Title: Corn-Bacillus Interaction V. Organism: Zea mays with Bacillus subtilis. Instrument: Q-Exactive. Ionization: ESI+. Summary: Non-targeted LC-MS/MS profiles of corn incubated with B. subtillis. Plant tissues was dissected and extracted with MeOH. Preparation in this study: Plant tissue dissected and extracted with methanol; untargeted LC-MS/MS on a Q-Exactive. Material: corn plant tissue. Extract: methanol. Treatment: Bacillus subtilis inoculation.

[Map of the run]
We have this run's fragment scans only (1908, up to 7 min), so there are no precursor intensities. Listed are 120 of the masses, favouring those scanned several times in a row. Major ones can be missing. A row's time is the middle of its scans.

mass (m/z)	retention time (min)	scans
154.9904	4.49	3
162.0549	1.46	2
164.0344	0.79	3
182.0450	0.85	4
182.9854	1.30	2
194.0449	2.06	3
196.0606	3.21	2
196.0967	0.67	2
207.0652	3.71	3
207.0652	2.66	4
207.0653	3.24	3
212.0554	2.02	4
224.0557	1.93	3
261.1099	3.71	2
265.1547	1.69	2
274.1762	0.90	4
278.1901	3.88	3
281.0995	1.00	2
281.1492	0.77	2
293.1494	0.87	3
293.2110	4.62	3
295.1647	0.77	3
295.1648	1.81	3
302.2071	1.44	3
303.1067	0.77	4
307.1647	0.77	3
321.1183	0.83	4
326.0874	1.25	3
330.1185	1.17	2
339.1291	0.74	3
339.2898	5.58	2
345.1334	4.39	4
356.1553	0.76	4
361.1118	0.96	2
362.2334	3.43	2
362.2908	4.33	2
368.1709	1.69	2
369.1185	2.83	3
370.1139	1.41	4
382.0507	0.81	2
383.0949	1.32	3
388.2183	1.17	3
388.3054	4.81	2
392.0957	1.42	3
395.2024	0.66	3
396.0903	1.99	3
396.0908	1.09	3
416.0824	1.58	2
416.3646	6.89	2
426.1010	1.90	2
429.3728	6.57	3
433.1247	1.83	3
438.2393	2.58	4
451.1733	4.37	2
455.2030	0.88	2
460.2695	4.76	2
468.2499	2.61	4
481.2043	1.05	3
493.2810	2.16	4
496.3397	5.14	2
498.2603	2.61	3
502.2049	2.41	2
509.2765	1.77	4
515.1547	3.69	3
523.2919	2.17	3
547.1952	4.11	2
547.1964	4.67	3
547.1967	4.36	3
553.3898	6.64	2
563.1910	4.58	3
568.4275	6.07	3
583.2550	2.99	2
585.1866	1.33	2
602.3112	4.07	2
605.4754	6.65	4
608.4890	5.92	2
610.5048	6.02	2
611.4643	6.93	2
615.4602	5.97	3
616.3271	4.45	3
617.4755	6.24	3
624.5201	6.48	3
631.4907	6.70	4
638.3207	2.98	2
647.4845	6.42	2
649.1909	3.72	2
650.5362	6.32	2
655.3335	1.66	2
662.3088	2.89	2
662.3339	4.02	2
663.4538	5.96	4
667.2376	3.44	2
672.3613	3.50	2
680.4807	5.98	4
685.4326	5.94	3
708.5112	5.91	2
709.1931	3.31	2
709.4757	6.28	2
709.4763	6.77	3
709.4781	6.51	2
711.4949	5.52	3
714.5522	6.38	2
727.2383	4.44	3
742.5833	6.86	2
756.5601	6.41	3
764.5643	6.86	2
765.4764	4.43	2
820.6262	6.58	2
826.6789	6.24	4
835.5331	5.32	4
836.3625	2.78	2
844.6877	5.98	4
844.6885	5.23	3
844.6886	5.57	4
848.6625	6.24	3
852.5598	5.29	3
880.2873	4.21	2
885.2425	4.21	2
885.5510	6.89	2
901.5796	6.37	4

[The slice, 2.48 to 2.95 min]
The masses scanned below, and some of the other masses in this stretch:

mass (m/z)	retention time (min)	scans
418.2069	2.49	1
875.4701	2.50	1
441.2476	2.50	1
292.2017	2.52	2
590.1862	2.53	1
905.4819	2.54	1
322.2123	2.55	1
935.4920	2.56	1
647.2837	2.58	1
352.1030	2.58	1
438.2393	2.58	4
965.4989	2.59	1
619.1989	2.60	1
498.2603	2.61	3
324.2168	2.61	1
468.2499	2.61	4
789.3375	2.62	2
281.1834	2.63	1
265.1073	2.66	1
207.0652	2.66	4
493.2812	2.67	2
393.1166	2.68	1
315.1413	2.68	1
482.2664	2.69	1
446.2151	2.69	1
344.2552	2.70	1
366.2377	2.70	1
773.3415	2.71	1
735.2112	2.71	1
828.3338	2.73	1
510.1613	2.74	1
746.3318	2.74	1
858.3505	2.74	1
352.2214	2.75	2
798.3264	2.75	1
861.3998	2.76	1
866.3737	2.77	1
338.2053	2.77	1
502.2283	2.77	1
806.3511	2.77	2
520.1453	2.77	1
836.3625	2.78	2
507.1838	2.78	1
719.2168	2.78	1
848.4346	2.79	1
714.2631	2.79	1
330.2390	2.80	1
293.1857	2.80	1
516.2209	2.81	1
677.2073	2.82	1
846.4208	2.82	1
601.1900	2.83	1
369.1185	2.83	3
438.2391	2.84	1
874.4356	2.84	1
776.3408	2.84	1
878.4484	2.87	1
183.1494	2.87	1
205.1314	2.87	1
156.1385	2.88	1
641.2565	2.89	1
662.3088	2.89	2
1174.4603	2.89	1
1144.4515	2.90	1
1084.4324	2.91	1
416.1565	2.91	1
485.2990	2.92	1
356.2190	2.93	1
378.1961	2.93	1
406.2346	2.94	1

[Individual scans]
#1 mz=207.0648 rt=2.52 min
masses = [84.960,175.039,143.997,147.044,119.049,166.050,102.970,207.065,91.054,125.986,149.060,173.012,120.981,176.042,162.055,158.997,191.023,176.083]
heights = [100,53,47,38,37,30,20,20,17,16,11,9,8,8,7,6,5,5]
Reads as calcium adduct ion (CaC5H15N2O4+). (p = 0.87)

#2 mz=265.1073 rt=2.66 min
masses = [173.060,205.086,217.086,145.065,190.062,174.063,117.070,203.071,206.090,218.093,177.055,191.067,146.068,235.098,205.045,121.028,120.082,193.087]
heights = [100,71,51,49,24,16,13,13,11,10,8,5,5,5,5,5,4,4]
The ion is C14H17O5+. (p = 1.00).
Fragment ions: 117.070 C9H9+; 121.028 C7H5O2+; 145.065 C10H9O+; 173.060 C11H9O2+; 177.055 C10H9O3+; 190.062 C11H10O3+•; 203.071 C12H11O3+; 205.086 C12H13O3+; 217.086 C13H13O3+; 218.093 C13H14O3+•; 235.098 C13H15O4+

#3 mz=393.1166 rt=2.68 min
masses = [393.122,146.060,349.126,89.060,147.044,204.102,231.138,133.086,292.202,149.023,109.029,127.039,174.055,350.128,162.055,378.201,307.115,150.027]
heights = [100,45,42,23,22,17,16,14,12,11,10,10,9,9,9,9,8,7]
Neutral losses: CO2 to 349.126. Fragments with one fitting formula: 127.039 C6H7O3+, 109.029 C6H5O2+, 89.060 C4H9O2+. Tentative formulas, best first: C13H22N4O8P+, score 0.13. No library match.

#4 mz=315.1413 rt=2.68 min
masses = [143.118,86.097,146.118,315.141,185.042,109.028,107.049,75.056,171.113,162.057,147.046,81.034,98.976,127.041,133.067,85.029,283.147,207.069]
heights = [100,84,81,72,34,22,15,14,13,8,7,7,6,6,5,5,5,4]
Fragments with one fitting formula: 146.118 C7H16NO2+, 109.028 C6H5O2+, 107.049 C7H7O+, 86.097 C5H12N+, 81.034 C5H5O+, 75.056 C2H7N2O+. Tentative formulas, best first: C11H19N6O5+, score 0.18. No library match.

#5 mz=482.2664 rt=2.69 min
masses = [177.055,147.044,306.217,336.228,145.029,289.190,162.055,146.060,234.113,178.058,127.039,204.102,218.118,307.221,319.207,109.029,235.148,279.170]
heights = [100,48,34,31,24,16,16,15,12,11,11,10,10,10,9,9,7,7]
Likely formula C27H35N3O5 ([M+H]+, ion C27H36N3O5+). (p = 0.98).
Fragment ions: 109.029 C6H5O2+; 127.039 C6H7O3+; 145.029 C9H5O2+; 146.060 C9H8NO+; 147.044 C9H7O2+; 162.055 C9H8NO2+; 177.055 C10H9O3+; 204.102 C12H14NO2+; 218.118 C13H16NO2+; 234.113 C13H16NO3+; 235.148 C18H19+; 279.170 C15H23N2O3+; 289.190 C17H25N2O2+; 306.217 C17H28N3O2+; 319.207 C23H27O+; 336.228 C18H30N3O3+

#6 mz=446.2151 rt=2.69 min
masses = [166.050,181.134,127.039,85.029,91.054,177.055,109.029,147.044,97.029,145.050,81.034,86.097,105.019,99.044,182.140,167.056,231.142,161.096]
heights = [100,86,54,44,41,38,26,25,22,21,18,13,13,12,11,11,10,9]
Fragments with one fitting formula: 109.029 C6H5O2+, 105.019 C3H5O4+, 97.029 C5H5O2+, 91.054 C7H7+, 85.029 C4H5O2+, 81.034 C5H5O+. Tentative formulas, best first: C19H32N3O9+, score 0.34. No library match.

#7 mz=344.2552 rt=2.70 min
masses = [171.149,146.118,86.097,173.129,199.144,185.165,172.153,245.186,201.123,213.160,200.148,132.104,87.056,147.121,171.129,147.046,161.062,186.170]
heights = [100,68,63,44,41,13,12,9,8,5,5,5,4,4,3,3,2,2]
Likely formula C17H33N3O4 ([M+H]+, ion C17H34N3O4+). (p = 0.97). Likely class: Polypeptides.
Fragment ions: 86.097 C5H12N+; 87.056 C3H7N2O+; 146.118 C7H16NO2+; 171.149 C9H19N2O+; 173.129 C8H17N2O2+; 185.165 C10H21N2O+; 199.144 C10H19N2O2+; 201.123 C9H17N2O3+; 213.160 C11H21N2O2+; 245.186 C12H25N2O3+

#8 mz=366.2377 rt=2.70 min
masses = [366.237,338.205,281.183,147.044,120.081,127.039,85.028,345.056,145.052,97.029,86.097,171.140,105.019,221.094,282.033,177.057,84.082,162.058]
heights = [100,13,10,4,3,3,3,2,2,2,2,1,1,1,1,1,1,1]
Elutes with scan 7, and together they fit one molecule, C17H33N3O4, as [M+H]+ there and [M+Na]+ here. So this ion is probably C17H33N3NaO4+.
Fragment ions: 84.082 C5H10N+; 85.028 C4H5O2+; 86.097 C5H12N+; 97.029 C5H5O2+; 105.019 C3H5O4+; 120.081 C8H10N+; 127.039 C6H7O3+; 145.052 C9H7NO+•; 147.044 C9H7O2+; 281.183 C13H26N2NaO3+; 338.205 C15H29N3NaO4+; 366.237 C17H33N3NaO4+ precursor

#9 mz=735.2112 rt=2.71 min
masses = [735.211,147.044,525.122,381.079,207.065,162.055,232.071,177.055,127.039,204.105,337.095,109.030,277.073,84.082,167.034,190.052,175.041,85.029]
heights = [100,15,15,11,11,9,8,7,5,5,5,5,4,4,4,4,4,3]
Fragments with one fitting formula: 127.039 C6H7O3+, 84.082 C5H10N+. No formula scored well. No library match.

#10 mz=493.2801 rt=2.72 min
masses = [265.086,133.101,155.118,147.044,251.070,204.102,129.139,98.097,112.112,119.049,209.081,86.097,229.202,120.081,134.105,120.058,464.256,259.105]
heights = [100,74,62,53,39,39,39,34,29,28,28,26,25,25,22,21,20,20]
Fragments with one fitting formula: 133.101 C10H13+, 129.139 C7H17N2+, 120.081 C8H10N+, 112.112 C7H14N+, 98.097 C6H12N+, 86.097 C5H12N+. No formula scored well. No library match.

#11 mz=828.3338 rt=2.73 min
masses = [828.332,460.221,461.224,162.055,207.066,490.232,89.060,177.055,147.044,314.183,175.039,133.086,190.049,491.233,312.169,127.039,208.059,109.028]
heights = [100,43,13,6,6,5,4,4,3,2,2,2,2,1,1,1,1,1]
Likely formula C42H51N3O13 ([M+Na]+, ion C42H51N3NaO13+). This ion alone may not settle the call. (p = 0.83).
Fragment ions: 89.060 C4H9O2+; 133.086 C6H13O3+; 147.044 C9H7O2+; 162.055 C9H8NO2+; 175.039 C10H7O3+; 177.055 C10H9O3+; 207.066 C11H11O4+; 314.183 C16H25N3NaO2+; 460.221 C25H31N3NaO4+; 828.332 C42H51N3NaO13+ precursor

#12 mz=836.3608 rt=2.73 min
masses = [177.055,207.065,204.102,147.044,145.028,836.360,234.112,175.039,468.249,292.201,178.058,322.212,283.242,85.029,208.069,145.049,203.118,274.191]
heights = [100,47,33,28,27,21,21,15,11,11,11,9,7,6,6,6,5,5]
Likely formula C43H53N3O14 ([M+H]+, ion C43H54N3O14+). This scan alone may not settle the call. (p = 0.75).
Fragment ions: 85.029 C4H5O2+; 145.028 C9H5O2+; 145.049 C6H9O4+; 147.044 C9H7O2+; 175.039 C10H7O3+; 177.055 C10H9O3+; 203.118 C12H15N2O+; 204.102 C12H14NO2+; 207.065 C11H11O4+; 234.112 C13H16NO3+; 274.191 C16H24N3O+; 283.242 C21H31+; 292.201 C16H26N3O2+; 322.212 C17H28N3O3+; 468.249 C26H34N3O5+; 836.360 C43H54N3O14+ precursor

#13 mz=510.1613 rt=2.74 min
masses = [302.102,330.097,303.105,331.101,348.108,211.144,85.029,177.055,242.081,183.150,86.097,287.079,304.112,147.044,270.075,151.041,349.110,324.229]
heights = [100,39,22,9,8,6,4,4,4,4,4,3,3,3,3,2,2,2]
Best ion formula, uncertain: C23H28NO12+. (p = 0.71).
Fragment ions: 85.029 C4H5O2+; 177.055 C10H9O3+; 302.102 C16H16NO5+; 330.097 C17H16NO6+; 348.108 C17H18NO7+

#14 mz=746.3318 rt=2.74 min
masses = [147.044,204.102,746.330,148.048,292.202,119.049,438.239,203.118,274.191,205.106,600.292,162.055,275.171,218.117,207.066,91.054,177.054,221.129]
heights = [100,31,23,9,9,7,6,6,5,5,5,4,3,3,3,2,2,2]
Likely formula C40H47N3O11 ([M+H]+, ion C40H48N3O11+). (p = 0.94).
Fragment ions: 119.049 C8H7O+; 147.044 C9H7O2+; 203.118 C12H15N2O+; 204.102 C12H14NO2+; 274.191 C16H24N3O+; 292.202 C16H26N3O2+; 438.239 C25H32N3O4+; 600.292 C31H42N3O9+; 746.330 C40H48N3O11+ precursor

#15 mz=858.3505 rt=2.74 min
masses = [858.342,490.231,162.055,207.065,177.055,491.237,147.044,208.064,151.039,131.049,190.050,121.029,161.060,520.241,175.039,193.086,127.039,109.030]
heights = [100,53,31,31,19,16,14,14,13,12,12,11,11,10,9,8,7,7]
No formula scored well. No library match.

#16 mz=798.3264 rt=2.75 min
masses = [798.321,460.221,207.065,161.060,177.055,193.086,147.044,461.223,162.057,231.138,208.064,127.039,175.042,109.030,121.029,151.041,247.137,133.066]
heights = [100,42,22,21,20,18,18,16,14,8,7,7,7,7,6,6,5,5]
Fragments with one fitting formula: 127.039 C6H7O3+. No formula scored well. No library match.

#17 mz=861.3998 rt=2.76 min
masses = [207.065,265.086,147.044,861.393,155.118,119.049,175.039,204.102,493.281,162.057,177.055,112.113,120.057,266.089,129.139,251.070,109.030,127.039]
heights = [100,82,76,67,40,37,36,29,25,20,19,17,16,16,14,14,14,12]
Fragments with one fitting formula: 129.139 C7H17N2+. No formula scored well. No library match.

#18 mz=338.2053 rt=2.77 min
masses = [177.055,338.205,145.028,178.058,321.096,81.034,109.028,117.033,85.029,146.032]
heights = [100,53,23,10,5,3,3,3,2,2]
Likely formula C15H29N3O4 ([M+Na]+, ion C15H29N3NaO4+). This ion alone may not settle the call. (p = 0.82).
Fragment ions: 145.028 C9H5O2+; 177.055 C10H9O3+; 338.205 C15H29N3NaO4+ precursor

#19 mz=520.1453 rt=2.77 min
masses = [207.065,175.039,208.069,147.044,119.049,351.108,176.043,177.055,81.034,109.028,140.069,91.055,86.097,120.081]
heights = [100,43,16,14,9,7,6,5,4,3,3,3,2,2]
The ion is C24H26NO12+. (p = 0.97).
Fragment ions: 119.049 C8H7O+; 147.044 C9H7O2+; 175.039 C10H7O3+; 177.055 C10H9O3+; 207.065 C11H11O4+; 351.108 C17H19O8+

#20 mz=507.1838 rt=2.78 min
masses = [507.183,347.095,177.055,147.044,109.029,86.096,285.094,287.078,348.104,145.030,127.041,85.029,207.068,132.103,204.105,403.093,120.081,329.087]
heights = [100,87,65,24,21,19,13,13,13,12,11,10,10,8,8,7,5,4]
Fragments with one fitting formula: 120.081 C8H10N+, 109.029 C6H5O2+, 86.096 C5H12N+. No formula scored well. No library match.

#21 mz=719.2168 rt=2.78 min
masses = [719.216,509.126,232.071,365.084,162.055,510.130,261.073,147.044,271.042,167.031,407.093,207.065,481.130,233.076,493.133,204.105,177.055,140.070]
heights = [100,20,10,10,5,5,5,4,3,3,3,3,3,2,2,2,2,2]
Likely formula C32H40O17 ([M+Na]+, ion C32H40NaO17+). (p = 0.96).
Fragment ions: 147.044 C9H7O2+; 167.031 C6H8NaO4+; 177.055 C10H9O3+; 207.065 C11H11O4+; 232.071 C11H13NaO4+•; 261.073 C12H14NaO5+; 271.042 C9H12NaO8+; 365.084 C15H18NaO9+; 407.093 C17H20NaO10+; 481.130 C20H26NaO12+; 719.216 C32H40NaO17+ precursor

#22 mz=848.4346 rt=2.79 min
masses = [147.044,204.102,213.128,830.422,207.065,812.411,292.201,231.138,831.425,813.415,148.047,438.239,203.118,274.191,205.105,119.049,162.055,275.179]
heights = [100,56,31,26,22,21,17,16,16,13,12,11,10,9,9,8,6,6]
Neutral losses: H2O to 830.422, 2 H2O to 812.411. No formula scored well. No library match.

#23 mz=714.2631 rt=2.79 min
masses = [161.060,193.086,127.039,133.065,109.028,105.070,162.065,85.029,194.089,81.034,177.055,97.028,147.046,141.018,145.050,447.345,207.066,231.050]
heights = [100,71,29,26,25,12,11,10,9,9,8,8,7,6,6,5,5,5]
Appears at about the same time as scan 21, and together they fit one molecule, C32H40O17, as [M+Na]+ there and [M+NH4]+ here. So this ion is probably C32H44NO17+.
Fragment ions: 81.034 C5H5O+; 85.029 C4H5O2+; 97.028 C5H5O2+; 105.070 C8H9+; 109.028 C6H5O2+; 127.039 C6H7O3+; 133.065 C9H9O+; 141.018 C6H5O4+; 145.050 C6H9O4+; 161.060 C10H9O2+; 177.055 C10H9O3+; 193.086 C11H13O3+; 207.066 C11H11O4+; 231.050 C9H11O7+

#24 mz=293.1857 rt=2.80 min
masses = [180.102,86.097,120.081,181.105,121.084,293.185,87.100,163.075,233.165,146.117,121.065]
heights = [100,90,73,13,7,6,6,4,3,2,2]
[M+H]+ of C16H24N2O3; probably COC(=O)C(Cc1ccccc1)NC(=O)C(N)CC(C)C or a near isomer. (p = 0.70). Likely class: Carboxylic acids and derivatives.
Fragment ions: 86.097 C5H12N+; 120.081 C8H10N+; 180.102 C10H14NO2+; 293.185 C16H25N2O3+ precursor

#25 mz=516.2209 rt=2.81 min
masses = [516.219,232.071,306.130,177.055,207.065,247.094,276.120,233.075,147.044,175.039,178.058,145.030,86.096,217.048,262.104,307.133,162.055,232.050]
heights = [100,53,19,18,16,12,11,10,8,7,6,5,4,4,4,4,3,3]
[M+Na]+ of C25H35NO9, probably COc1cc(C(NCCO)C(CO)Oc2c(OC)cc(C=CCO)cc2OC)cc(OC)c1OC. (p = 0.72).
Fragment ions: 86.096 C5H12N+; 147.044 C9H7O2+; 162.055 C9H8NO2+; 175.039 C10H7O3+; 177.055 C10H9O3+; 207.065 C11H11O4+; 217.048 C10H10NaO4+; 232.071 C11H13NaO4+•; 247.094 C12H16NaO4+; 262.104 C12H17NNaO4+; 276.120 C13H19NNaO4+; 306.130 C14H21NNaO5+; 516.219 C25H35NNaO9+ precursor
Chance of each structure for C25H35NO9 [M+Na]+: COc1cc(C(NCCO)C(CO)Oc2c(OC)cc(C=CCO)cc2OC)cc(OC)c1OC: 0.72; none of these: 0.28

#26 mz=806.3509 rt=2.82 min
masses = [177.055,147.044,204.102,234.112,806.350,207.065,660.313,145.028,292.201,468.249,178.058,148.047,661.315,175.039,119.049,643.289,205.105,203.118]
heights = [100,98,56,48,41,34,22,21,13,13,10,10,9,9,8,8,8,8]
Elutes with scan 11, and the two masses fit one molecule, C42H51N3O13, as [M+Na]+ there and [M+H]+ here. The ion is then C42H52N3O13+.
Fragment ions: 119.049 C8H7O+; 145.028 C9H5O2+; 147.044 C9H7O2+; 175.039 C10H7O3+; 177.055 C10H9O3+; 203.118 C12H15N2O+; 204.102 C12H14NO2+; 207.065 C11H11O4+; 234.112 C13H16NO3+; 292.201 C16H26N3O2+; 468.249 C26H34N3O5+; 660.313 C33H46N3O11+; 806.350 C42H52N3O13+ precursor

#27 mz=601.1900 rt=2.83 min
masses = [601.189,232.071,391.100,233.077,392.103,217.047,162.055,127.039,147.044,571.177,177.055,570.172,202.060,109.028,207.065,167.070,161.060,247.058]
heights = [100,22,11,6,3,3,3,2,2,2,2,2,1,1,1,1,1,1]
Likely formula C28H34O13 ([M+Na]+, ion C28H34NaO13+). (p = 0.93).
Fragment ions: 109.028 C6H5O2+; 127.039 C6H7O3+; 147.044 C9H7O2+; 161.060 C10H9O2+; 167.070 C9H11O3+; 177.055 C10H9O3+; 207.065 C11H11O4+; 217.047 C10H10NaO4+; 232.071 C11H13NaO4+•; 247.058 C11H12NaO5+; 391.100 C17H20NaO9+; 571.177 C27H32NaO12+; 601.189 C28H34NaO13+ precursor
Chance of each structure for C28H34O13 [M+Na]+: COc1cc(C=CC(=O)OCC2OC(Oc3c(OC)cc(C=CCO)cc3OC)C(O)C(O)C2O)cc(OC)c1O (in silico): 0.21; none of these: 0.79

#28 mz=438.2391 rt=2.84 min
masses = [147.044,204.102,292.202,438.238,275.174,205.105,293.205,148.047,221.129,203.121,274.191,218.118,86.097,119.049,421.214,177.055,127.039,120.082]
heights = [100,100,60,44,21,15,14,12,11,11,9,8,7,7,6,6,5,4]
[M+H]+ of C25H31N3O4. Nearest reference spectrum Dicoumaroyl Spermidine, N(CCCCNCCCNC(=O)C=Cc1ccc(O)cc1)C(=O)C=Cc1ccc(O)cc1; the fit is partial, so an isomer is as likely. Compound class: Benzenoids / Benzene and substituted derivatives.
Fragment ions: 119.049 C8H7O+; 147.044 C9H7O2+; 204.102 C12H14NO2+; 221.129 C12H17N2O2+; 274.191 C16H24N3O+; 275.174 C16H23N2O2+; 292.202 C16H26N3O2+; 438.238 C25H32N3O4+ precursor

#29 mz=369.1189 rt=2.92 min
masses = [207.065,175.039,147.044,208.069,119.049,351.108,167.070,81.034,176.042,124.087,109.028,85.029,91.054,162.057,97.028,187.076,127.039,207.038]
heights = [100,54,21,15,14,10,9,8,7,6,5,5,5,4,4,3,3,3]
The ion is C17H21O9+. (p = 1.00). Likely class: Cinnamic acids and derivatives.
Fragment ions: 81.034 C5H5O+; 85.029 C4H5O2+; 91.054 C7H7+; 109.028 C6H5O2+; 119.049 C8H7O+; 147.044 C9H7O2+; 167.070 C9H11O3+; 175.039 C10H7O3+; 207.065 C11H11O4+; 351.108 C17H19O8+

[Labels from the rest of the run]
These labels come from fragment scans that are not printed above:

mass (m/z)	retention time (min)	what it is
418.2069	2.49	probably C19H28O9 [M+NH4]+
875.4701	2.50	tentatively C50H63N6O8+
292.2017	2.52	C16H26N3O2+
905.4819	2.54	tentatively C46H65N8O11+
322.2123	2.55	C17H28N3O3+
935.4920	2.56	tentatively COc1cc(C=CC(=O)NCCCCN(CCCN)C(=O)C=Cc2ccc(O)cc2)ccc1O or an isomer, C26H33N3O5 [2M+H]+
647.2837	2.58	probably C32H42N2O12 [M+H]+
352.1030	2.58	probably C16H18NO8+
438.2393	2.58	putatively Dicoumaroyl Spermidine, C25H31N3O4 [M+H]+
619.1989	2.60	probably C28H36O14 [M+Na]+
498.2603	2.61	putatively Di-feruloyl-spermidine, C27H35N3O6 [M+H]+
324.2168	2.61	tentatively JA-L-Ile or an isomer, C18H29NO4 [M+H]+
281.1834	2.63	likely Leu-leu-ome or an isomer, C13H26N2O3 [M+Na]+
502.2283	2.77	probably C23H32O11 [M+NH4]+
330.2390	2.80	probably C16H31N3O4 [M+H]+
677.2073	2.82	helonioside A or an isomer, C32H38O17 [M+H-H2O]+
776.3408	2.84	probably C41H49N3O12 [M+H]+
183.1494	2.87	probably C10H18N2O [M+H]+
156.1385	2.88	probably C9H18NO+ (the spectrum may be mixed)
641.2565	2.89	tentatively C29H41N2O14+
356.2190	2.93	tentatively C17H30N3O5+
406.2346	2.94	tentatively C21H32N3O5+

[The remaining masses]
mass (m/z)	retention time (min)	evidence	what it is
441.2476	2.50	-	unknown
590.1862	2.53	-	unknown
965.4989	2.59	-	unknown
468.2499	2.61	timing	probably [M+H]+ of the molecule that gives 935.4920 (C26H33N3O5)
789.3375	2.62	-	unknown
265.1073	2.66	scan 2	C14H17O5+
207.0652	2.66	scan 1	probably a calcium adduct ion
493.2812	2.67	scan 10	unknown
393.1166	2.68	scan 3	unknown
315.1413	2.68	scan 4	unknown
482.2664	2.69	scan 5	probably C27H35N3O5 [M+H]+
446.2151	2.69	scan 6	unknown
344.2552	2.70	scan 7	probably C17H33N3O4 [M+H]+
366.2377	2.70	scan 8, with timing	probably [M+Na]+ of the molecule that gives 344.2552 (C17H33N3O4)
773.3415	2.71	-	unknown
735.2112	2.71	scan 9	unknown
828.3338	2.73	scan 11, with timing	probably [M+Na]+ of the molecule that gives 806.3511 (C42H51N3O13)
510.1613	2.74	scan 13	tentatively C23H28NO12+
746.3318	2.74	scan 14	probably C40H47N3O11 [M+H]+
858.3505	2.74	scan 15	unknown
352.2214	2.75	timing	probably [M+Na]+ of the molecule that gives 330.2390 (C16H31N3O4)
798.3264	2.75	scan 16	unknown
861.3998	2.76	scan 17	unknown
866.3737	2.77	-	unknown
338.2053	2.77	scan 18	probably C15H29N3O4 [M+Na]+
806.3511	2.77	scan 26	probably C42H51N3O13 [M+H]+
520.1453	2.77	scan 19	C24H26NO12+
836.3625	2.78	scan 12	probably C43H53N3O14 [M+H]+
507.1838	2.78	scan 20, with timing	probably [M+Na]+ of the molecule that gives 502.2283 (C23H32O11)
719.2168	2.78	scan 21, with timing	probably [M+Na]+ of the molecule that gives 714.2631 (C32H40O17)
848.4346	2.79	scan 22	unknown
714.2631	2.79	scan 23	probably C32H40O17 [M+NH4]+
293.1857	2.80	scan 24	likely COC(=O)C(Cc1ccccc1)NC(=O)C(N)CC(C)C or an isomer, C16H24N2O3 [M+H]+
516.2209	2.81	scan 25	likely COc1cc(C(NCCO)C(CO)Oc2c(OC)cc(C=CCO)cc2OC)cc(OC)c1OC, C25H35NO9 [M+Na]+
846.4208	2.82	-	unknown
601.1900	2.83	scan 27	probably C28H34O13 [M+Na]+
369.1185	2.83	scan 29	C17H21O9+
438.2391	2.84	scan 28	tentatively Dicoumaroyl Spermidine or an isomer, C25H31N3O4 [M+H]+
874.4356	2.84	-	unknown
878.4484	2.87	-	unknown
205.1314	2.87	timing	probably [M+Na]+ of the molecule that gives 183.1494 (C10H18N2O)
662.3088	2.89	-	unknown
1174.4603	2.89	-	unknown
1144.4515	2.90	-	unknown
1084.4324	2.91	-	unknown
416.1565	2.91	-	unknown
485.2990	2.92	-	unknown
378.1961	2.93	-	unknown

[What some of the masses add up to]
- At 2.56 min, 2 masses probably come from one molecule, tentatively COc1cc(C=CC(=O)NCCCCN(CCCN)C(=O)C=Cc2ccc(O)cc2)ccc1O or an isomer (C26H33N3O5): 935.4920 [2M+H]+ and 468.2499 [M+H]+.
- At 2.70 min, 2 masses probably come from one molecule, C17H33N3O4: 344.2552 [M+H]+ and 366.2377 [M+Na]+.
- At 2.77 min, 2 masses probably come from one molecule, C23H32O11: 502.2283 [M+NH4]+ and 507.1838 [M+Na]+.
- At 2.77 min, 2 masses probably come from one molecule, C42H51N3O13: 806.3511 [M+H]+ and 828.3338 [M+Na]+.
- At 2.79 min, 2 masses probably come from one molecule, C32H40O17: 714.2631 [M+NH4]+ and 719.2168 [M+Na]+.
- At 2.80 min, 2 masses probably come from one molecule, C16H31N3O4: 330.2390 [M+H]+ and 352.2214 [M+Na]+.
- At 2.87 min, 2 masses probably come from one molecule, C10H18N2O: 183.1494 [M+H]+ and 205.1314 [M+Na]+.